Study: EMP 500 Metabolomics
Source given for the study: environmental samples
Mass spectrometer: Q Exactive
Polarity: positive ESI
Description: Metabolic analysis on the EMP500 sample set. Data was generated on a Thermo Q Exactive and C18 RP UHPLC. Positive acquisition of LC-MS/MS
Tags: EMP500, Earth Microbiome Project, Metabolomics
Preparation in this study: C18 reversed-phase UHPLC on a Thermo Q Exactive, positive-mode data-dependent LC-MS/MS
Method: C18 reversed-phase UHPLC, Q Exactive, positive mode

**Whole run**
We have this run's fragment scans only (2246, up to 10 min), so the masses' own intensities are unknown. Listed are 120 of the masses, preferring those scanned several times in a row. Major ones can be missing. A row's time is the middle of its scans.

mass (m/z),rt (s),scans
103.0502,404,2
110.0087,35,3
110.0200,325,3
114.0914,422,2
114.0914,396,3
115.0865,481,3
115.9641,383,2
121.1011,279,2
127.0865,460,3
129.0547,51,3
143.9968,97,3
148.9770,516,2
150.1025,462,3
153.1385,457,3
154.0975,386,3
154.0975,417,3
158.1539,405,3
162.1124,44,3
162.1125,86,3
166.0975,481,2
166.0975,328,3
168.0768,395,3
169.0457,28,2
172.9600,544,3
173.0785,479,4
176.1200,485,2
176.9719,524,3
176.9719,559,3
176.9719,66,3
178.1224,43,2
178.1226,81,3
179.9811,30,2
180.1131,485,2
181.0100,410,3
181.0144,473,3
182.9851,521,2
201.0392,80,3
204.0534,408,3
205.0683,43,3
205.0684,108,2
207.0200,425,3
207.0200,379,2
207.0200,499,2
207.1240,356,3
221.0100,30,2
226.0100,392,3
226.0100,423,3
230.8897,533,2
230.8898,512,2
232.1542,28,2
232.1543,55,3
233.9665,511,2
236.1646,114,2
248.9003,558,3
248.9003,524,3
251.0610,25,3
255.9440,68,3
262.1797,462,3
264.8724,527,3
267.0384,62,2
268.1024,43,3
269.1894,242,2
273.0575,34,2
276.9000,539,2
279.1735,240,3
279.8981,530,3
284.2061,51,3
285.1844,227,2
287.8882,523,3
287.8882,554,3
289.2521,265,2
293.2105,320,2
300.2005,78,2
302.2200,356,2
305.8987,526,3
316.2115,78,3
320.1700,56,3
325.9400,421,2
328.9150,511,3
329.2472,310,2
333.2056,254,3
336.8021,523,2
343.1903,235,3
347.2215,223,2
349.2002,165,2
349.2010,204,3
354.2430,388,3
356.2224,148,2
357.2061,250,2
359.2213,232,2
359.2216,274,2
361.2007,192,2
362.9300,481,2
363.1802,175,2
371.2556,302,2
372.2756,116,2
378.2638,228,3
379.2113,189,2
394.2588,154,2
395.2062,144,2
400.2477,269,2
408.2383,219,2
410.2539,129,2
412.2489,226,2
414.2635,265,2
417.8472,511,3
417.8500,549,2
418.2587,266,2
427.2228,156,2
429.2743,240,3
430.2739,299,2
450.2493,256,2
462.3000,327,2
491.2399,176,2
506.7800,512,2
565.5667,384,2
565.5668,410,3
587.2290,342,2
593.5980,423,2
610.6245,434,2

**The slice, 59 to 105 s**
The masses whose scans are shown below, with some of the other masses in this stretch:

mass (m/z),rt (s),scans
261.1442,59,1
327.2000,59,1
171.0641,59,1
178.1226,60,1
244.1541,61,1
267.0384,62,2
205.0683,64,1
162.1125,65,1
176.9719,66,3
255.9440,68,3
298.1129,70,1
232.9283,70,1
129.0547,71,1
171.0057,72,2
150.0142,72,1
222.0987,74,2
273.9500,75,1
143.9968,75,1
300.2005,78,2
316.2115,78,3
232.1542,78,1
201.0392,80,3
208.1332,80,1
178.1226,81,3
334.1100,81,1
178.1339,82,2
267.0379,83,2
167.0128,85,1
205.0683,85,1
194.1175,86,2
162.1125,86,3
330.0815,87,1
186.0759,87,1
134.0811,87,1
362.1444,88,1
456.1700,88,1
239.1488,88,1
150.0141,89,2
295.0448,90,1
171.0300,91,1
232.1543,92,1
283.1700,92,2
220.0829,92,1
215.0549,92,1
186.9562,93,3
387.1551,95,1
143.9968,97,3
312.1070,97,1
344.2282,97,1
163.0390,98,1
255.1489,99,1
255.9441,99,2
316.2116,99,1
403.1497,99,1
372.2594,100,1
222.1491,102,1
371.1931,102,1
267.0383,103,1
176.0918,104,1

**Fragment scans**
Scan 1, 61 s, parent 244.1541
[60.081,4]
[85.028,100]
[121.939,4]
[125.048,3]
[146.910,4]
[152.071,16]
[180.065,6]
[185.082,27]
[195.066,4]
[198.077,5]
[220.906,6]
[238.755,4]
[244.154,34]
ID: Level 3: CAR 5:1 | C12H21NO4 | [M+H]+.
Peaks: 244.154 C12H22NO4+ precursor; 185.082 C9H13O4+ loss of C3H9N; 85.028 C4H5O2+

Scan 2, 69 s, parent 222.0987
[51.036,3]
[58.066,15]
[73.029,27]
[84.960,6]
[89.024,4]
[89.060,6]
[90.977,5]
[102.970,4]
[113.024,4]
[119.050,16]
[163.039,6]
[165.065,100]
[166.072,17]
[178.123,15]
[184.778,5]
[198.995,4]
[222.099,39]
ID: Ion formula C9H12N5O2+; adduct and structure open. (p = 1.00). Likely class: Pteridines and derivatives.
Peaks: 222.099 C9H12N5O2+ precursor; 166.072 C6H8N5O+ loss of C3H4O; 165.065 C6H7N5O+•; 73.029 C3H5O2+; 58.066 C3H8N+

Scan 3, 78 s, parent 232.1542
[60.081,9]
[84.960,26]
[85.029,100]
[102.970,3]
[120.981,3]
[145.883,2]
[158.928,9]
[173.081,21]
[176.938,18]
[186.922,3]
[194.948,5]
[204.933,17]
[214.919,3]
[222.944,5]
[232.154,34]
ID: Lipid: CAR 4:0 (C11H21NO4, [M+H]+).
Peaks: 232.154 C11H22NO4+ precursor; 173.081 C8H13O4+ loss of C3H9N; 85.029 C4H5O2+; 60.081 C3H10N+

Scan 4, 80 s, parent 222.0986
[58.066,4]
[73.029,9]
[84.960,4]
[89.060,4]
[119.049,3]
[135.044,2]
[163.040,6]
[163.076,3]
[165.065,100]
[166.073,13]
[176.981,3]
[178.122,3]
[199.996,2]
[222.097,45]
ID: C9H12N5O2+; most likely C9H11N5O2 as [M+H]+. No structure assigned. (p = 0.93). Likely class: Pteridines and derivatives.
Peaks: 222.097 C9H12N5O2+ precursor; 166.073 C6H8N5O+ loss of C3H4O; 165.065 C6H7N5O+•; 73.029 C3H5O2+

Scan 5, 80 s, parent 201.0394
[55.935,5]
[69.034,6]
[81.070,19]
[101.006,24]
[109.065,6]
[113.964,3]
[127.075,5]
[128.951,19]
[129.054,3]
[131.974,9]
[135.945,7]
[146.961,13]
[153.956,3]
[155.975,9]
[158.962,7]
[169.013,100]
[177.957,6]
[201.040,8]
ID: C8H9O6+; most likely C8H8O6 as [M+H]+. No structure assigned. (p = 0.95).
Ranked candidates for C8H8O6 [M+H]+: COC(=O)c1cc(O)c(C(=O)OC)o1 (in silico): 0.04; COC(=O)c1occ(O)c1C(=O)OC (in silico): 0.03; COC(=O)c1cc(O)oc1C(=O)OC (in silico): 0.03; something else: 0.90
Peaks: 201.040 C8H9O6+ precursor; 169.013 C7H5O5+ loss of CH4O; 69.034 C4H5O+

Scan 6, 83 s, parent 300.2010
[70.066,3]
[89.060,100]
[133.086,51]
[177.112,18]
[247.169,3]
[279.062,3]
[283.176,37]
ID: Best structure, with high confidence: Hexaethylene glycol, OCCOCCOCCOCCOCCOCCO (C12H26O7, [M+NH4]+). (p = 0.94). Likely class: Organooxygen compounds.
Ranked candidates for C12H26O7 [M+NH4]+: Hexaethylene glycol, OCCOCCOCCOCCOCCOCCO: 0.94; something else: 0.06
Peaks: 283.176 C12H27O7+ loss of NH3; 133.086 C6H13O3+ (*CCOCCOCCO); 89.060 C4H9O2+ (*CCOCCO)

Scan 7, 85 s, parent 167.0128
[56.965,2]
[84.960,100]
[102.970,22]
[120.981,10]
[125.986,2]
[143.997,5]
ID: Reads as inorganic or metal-containing ion. (p = 0.80)

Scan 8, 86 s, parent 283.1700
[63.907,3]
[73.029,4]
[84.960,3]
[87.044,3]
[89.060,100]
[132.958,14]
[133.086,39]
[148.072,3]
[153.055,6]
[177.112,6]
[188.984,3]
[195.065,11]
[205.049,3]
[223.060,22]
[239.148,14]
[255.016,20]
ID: Small ions: 133.086 C6H13O3+, 89.060 C4H9O2+. Possible markers: 133.086 (polyethylene glycol unit), 89.060 (polyethylene glycol unit).

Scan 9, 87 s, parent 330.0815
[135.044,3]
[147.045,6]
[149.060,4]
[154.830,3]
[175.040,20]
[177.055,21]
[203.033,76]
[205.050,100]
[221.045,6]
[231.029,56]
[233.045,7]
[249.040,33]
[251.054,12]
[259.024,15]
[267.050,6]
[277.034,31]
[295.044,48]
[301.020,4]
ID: Ion formula C13H16NO9+; adduct and structure open. (p = 1.00).
Peaks: 295.044 C13H11O8+ loss of H2O + NH3; 277.034 C13H9O7+ loss of 2 H2O + NH3; 267.050 C12H11O7+ loss of CH5NO2; 259.024 C13H7O6+; 251.054 C12H11O6+ loss of CH5NO3; 249.040 C12H9O6+; 233.045 C12H9O5+; 231.029 C12H7O5+; 221.045 C11H9O5+; 205.050 C11H9O4+; 203.033 C11H7O4+; 177.055 C10H9O3+; 175.040 C10H7O3+

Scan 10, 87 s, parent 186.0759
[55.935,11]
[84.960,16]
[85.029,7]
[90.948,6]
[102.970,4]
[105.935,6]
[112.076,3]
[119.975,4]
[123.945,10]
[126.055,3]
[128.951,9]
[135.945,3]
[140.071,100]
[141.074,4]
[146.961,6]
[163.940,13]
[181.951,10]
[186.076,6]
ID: Ion formula C8H12NO4+; adduct and structure open. This scan alone may not settle the call. (p = 0.98).
Ranked candidates for C8H13NO5 [M+H-H2O]+: CC(=O)NC1C2OCC(O2)C(O)C1O: 0.15; something else: 0.85
Peaks: 186.076 C8H12NO4+ precursor; 140.071 C7H10NO2+ loss of CH2O2; 85.029 C4H5O2+

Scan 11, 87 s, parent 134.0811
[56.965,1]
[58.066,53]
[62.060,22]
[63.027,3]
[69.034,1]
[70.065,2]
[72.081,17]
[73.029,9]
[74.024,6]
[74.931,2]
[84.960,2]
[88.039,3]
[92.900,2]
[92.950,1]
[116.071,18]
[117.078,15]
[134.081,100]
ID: Ion formula C5H12NO3+; adduct and structure open. (p = 1.00).
Peaks: 134.081 C5H12NO3+ precursor; 116.071 C5H10NO2+ loss of H2O; 88.039 C3H6NO2+ loss of C2H6O; 74.024 C2H4NO2+ loss of C3H8O; 73.029 C3H5O2+ loss of C2H7NO; 72.081 C4H10N+ loss of CH2O3; 62.060 C2H8NO+ loss of C3H4O2; 58.066 C3H8N+ loss of C2H4O3

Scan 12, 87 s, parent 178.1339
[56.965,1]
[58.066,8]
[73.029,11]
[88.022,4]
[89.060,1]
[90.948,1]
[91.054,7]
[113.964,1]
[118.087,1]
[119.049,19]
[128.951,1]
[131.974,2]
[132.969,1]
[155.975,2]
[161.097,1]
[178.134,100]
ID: Best ion formula, uncertain: C10H16N3+. The call may need more than this one scan.

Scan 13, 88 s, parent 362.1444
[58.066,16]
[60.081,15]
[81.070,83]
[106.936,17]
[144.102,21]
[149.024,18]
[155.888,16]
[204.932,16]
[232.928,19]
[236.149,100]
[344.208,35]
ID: Small ions: 144.102 C7H14NO2+, 81.070 C6H9+, 60.081 C3H10N+, 58.066 C3H8N+.

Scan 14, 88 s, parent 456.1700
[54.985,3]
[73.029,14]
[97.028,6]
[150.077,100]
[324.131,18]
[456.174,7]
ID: Small ions: 150.077 C6H8N5+, 97.028 C5H5O2+, 73.029 C3H5O2+.

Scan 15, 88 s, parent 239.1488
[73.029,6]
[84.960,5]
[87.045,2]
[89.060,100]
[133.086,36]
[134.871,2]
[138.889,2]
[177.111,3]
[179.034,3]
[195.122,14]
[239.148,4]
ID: [M+H]+ of C10H22O6, probably pentaethylene glycol, OCCOCCOCCOCCOCCO. (p = 0.86). Likely class: Organooxygen compounds.
Ranked candidates for C10H22O6 [M+H]+: pentaethylene glycol, OCCOCCOCCOCCOCCO: 0.86; something else: 0.14
Peaks: 239.148 C10H23O6+ precursor; 195.122 C8H19O5+ loss of C2H4O; 133.086 C6H13O3+ (*CCOCCOCCO); 89.060 C4H9O2+ (*CCOCCO); 73.029 C3H5O2+

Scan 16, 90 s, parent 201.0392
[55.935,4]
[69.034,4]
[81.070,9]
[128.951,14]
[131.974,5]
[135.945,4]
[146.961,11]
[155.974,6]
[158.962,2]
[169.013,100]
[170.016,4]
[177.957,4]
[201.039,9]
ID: C8H9O6+; most likely C8H8O6 as [M+H]+. No structure assigned. (p = 0.98).
Ranked candidates for C8H8O6 [M+H]+: COC(=O)c1cc(O)c(C(=O)OC)o1 (in silico): 0.04; COC(=O)c1occ(O)c1C(=O)OC (in silico): 0.03; COC(=O)c1cc(O)oc1C(=O)OC (in silico): 0.03; something else: 0.90
Peaks: 201.039 C8H9O6+ precursor; 169.013 C7H5O5+ loss of CH4O

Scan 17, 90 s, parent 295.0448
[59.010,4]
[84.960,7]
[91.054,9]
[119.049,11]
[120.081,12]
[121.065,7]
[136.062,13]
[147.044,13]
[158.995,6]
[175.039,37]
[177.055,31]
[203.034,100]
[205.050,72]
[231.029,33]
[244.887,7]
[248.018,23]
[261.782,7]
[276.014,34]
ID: Precursor loses CH2O2 + H2O to 231.029. Tentative formulas, best first: C13H11O8+ 0.87. Under C13H11O8+: assigned product ions: 231.029 C12H7O5+, 205.050 C11H9O4+, 203.034 C11H7O4+, 177.055 C10H9O3+, 175.039 C10H7O3+, 147.044 C9H7O2+, 119.049 C8H7O+, 91.054 C7H7+.

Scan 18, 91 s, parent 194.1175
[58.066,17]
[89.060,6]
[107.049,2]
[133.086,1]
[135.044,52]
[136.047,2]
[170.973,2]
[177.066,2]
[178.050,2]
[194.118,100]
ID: C11H16NO2+; most likely C11H16NO2 as [M]+. No structure assigned. (p = 0.87).
Ranked candidates for C11H16NO2 [M]+: (4-carboxyphenyl)methyl-trimethylazanium, C[N+](C)(C)Cc1ccc(C(=O)O)cc1: 0.57; (3-carboxyphenyl)methyl-trimethylazanium, C[N+](C)(C)Cc1cccc(C(=O)O)c1: 0.06; something else: 0.37
Peaks: 194.118 C11H16NO2+ precursor; 135.044 C8H7O2+ loss of C3H9N; 107.049 C7H7O+ loss of C4H9NO; 58.066 C3H8N+

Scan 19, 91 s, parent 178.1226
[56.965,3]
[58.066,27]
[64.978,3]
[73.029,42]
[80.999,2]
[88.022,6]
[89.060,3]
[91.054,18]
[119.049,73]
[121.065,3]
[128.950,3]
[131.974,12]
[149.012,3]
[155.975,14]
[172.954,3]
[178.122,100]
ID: Ion formula C11H16NO+; adduct and structure open. (p = 1.00).
Ranked candidates for C11H16NO [M]+: trimethyl(phenacyl)azanium, C[N+](C)(C)CC(=O)c1ccccc1: 0.40; (2-formylphenyl)methyl-trimethylazanium, C[N+](C)(C)Cc1ccccc1C=O: 0.14; (3-formylphenyl)methyl-trimethylazanium, C[N+](C)(C)Cc1cccc(C=O)c1: 0.10; (4-formylphenyl)methyl-trimethylazanium, C[N+](C)(C)Cc1ccc(C=O)cc1: 0.03; something else: 0.33
Peaks: 178.122 C11H16NO+ precursor; 121.065 C8H9O+ loss of C3H7N; 119.049 C8H7O+ loss of C3H9N; 91.054 C7H7+ loss of C4H9NO; 58.066 C3H8N+

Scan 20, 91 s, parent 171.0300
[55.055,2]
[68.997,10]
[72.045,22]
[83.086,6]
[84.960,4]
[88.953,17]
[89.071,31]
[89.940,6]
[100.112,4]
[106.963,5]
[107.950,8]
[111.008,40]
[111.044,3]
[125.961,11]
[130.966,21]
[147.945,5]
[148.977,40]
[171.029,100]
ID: Small ions: 111.044 C6H7O2+, 111.008 C5H3O3+.

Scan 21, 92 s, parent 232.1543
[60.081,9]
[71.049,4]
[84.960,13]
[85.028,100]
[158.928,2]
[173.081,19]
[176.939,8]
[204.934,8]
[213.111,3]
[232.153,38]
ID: [M+H]+ of CAR 4:0, C11H21NO4 (rule-based lipid annotation).
Peaks: 232.153 C11H22NO4+ precursor; 173.081 C8H13O4+ loss of C3H9N; 85.028 C4H5O2+; 71.049 C4H7O+; 60.081 C3H10N+

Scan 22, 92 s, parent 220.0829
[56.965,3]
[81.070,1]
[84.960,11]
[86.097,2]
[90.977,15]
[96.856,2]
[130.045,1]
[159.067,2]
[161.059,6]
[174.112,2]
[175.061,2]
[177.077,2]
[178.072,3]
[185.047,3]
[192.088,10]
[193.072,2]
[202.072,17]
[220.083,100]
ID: Tentatively 2-amino-6-propanoyl-3H-pteridin-4-one, CCC(=O)c1cnc2nc(N)[nH]c(=O)c2n1 or a related isomer (C9H9N5O2, [M+H]+). (p = 0.64).
Ranked candidates for C9H9N5O2 [M+H]+: 2-amino-6-propanoyl-3H-pteridin-4-one, CCC(=O)c1cnc2nc(N)[nH]c(=O)c2n1: 0.11; something else: 0.89
Peaks: 220.083 C9H10N5O2+ precursor; 202.072 C9H8N5O+ loss of H2O; 193.072 C8H9N4O2+ loss of HCN; 192.088 C8H10N5O+ loss of CO; 178.072 C7H8N5O+ loss of C2H2O; 177.077 C8H9N4O+ loss of HNCO; 175.061 C8H7N4O+ loss of CH3NO; 161.059 C8H7N3O+•; 159.067 C8H7N4+ loss of CH3NO2; 81.070 C6H9+

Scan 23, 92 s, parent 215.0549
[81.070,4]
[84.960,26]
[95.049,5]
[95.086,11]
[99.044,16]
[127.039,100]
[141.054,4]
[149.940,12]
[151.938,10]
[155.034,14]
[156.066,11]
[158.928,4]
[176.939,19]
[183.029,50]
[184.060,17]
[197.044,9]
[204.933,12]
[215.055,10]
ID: C9H11O6+; most likely C9H10O6 as [M+H]+. No structure assigned. (p = 0.94).
Ranked candidates for C9H10O6 [M+H]+: COC(=O)C=C1OC(=O)C(OC)=C1OC (in silico): 0.09; COC1=C(O)C(=O)C(OC)=C(OC)C1=O (in silico): 0.03; something else: 0.88
Peaks: 215.055 C9H11O6+ precursor; 197.044 C9H9O5+ loss of H2O; 183.029 C8H7O5+ loss of CH4O; 155.034 C7H7O4+ loss of C2H4O2; 141.054 C7H9O3+ loss of C2H2O3; 127.039 C6H7O3+ loss of C3H4O3; 99.044 C5H7O2+; 95.049 C6H7O+; 81.070 C6H9+

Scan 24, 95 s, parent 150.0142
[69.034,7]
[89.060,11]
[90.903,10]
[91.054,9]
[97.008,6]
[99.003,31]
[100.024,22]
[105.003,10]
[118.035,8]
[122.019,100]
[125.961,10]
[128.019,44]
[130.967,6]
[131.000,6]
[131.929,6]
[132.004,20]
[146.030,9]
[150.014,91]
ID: Precursor loses H2O to 132.004, CO to 122.019.

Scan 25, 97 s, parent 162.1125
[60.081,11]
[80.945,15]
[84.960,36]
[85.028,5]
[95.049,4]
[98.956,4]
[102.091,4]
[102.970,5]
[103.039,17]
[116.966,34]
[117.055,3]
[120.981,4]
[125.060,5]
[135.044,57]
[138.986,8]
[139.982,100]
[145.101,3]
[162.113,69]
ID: Ion formula C7H16NO3+; adduct and structure open. Much of the strong signal is not assigned to this ion.

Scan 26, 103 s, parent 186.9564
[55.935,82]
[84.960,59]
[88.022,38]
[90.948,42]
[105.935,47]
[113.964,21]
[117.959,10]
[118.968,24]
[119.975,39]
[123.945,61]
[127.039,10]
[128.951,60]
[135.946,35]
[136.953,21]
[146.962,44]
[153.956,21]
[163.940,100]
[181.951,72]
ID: Reads as inorganic or metal-containing ion. (p = 0.80)

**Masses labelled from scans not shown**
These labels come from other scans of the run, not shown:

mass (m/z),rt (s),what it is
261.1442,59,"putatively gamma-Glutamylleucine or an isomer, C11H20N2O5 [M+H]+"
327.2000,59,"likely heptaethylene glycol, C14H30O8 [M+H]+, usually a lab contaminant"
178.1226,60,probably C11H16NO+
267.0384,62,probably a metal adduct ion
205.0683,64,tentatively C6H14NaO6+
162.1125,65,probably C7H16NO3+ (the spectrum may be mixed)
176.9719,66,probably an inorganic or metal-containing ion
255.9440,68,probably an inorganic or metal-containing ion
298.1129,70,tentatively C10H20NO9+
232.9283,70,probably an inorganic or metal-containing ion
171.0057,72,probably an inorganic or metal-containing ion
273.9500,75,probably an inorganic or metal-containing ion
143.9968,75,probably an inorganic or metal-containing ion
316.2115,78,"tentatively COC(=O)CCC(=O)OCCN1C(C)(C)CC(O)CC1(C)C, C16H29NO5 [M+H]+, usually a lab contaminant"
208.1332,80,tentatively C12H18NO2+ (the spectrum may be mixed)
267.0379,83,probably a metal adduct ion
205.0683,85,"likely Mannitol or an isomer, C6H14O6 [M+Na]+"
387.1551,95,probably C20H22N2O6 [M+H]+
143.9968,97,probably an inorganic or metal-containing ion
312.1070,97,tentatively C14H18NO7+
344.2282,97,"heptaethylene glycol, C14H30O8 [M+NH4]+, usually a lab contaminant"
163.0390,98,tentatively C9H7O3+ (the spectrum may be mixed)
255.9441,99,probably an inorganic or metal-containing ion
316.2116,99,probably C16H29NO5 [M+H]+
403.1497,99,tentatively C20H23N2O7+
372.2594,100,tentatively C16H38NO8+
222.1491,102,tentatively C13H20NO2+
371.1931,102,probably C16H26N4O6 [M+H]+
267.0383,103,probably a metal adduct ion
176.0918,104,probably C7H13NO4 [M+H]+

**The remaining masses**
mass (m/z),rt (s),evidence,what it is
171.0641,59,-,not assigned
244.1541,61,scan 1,"CAR 5:1, C12H21NO4 [M+H]+"
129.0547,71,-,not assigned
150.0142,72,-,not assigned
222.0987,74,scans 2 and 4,probably C9H11N5O2 [M+H]+
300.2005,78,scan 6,"Hexaethylene glycol, C12H26O7 [M+NH4]+, usually a lab contaminant"
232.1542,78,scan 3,"CAR 4:0, C11H21NO4 [M+H]+"
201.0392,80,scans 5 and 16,probably C8H8O6 [M+H]+
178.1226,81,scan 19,C11H16NO+
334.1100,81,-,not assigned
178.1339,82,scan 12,tentatively C10H16N3+
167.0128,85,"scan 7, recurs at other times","probably an inorganic or metal-containing ion (perhaps background, or a peak's tail)"
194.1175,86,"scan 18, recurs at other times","probably C11H16NO2 [M]+ (perhaps background, or a peak's tail)"
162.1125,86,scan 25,probably C7H16NO3+ (the spectrum may be mixed)
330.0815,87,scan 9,C13H16NO9+
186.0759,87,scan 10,probably C8H12NO4+
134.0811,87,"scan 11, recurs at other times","C5H12NO3+ (perhaps background, or a peak's tail)"
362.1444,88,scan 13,not assigned
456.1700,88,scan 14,not assigned
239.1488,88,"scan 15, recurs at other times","likely pentaethylene glycol, C10H22O6 [M+H]+, usually a lab contaminant (perhaps background, or a peak's tail)"
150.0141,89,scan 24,not assigned
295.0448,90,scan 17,not assigned
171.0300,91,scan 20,not assigned
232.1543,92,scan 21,"CAR 4:0, C11H21NO4 [M+H]+"
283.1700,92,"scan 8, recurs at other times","not assigned (perhaps background, or a peak's tail)"
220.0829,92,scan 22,"tentatively 2-amino-6-propanoyl-3H-pteridin-4-one or an isomer, C9H9N5O2 [M+H]+"
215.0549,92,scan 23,probably C9H10O6 [M+H]+
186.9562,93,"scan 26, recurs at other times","probably an inorganic or metal-containing ion (perhaps background, or a peak's tail)"
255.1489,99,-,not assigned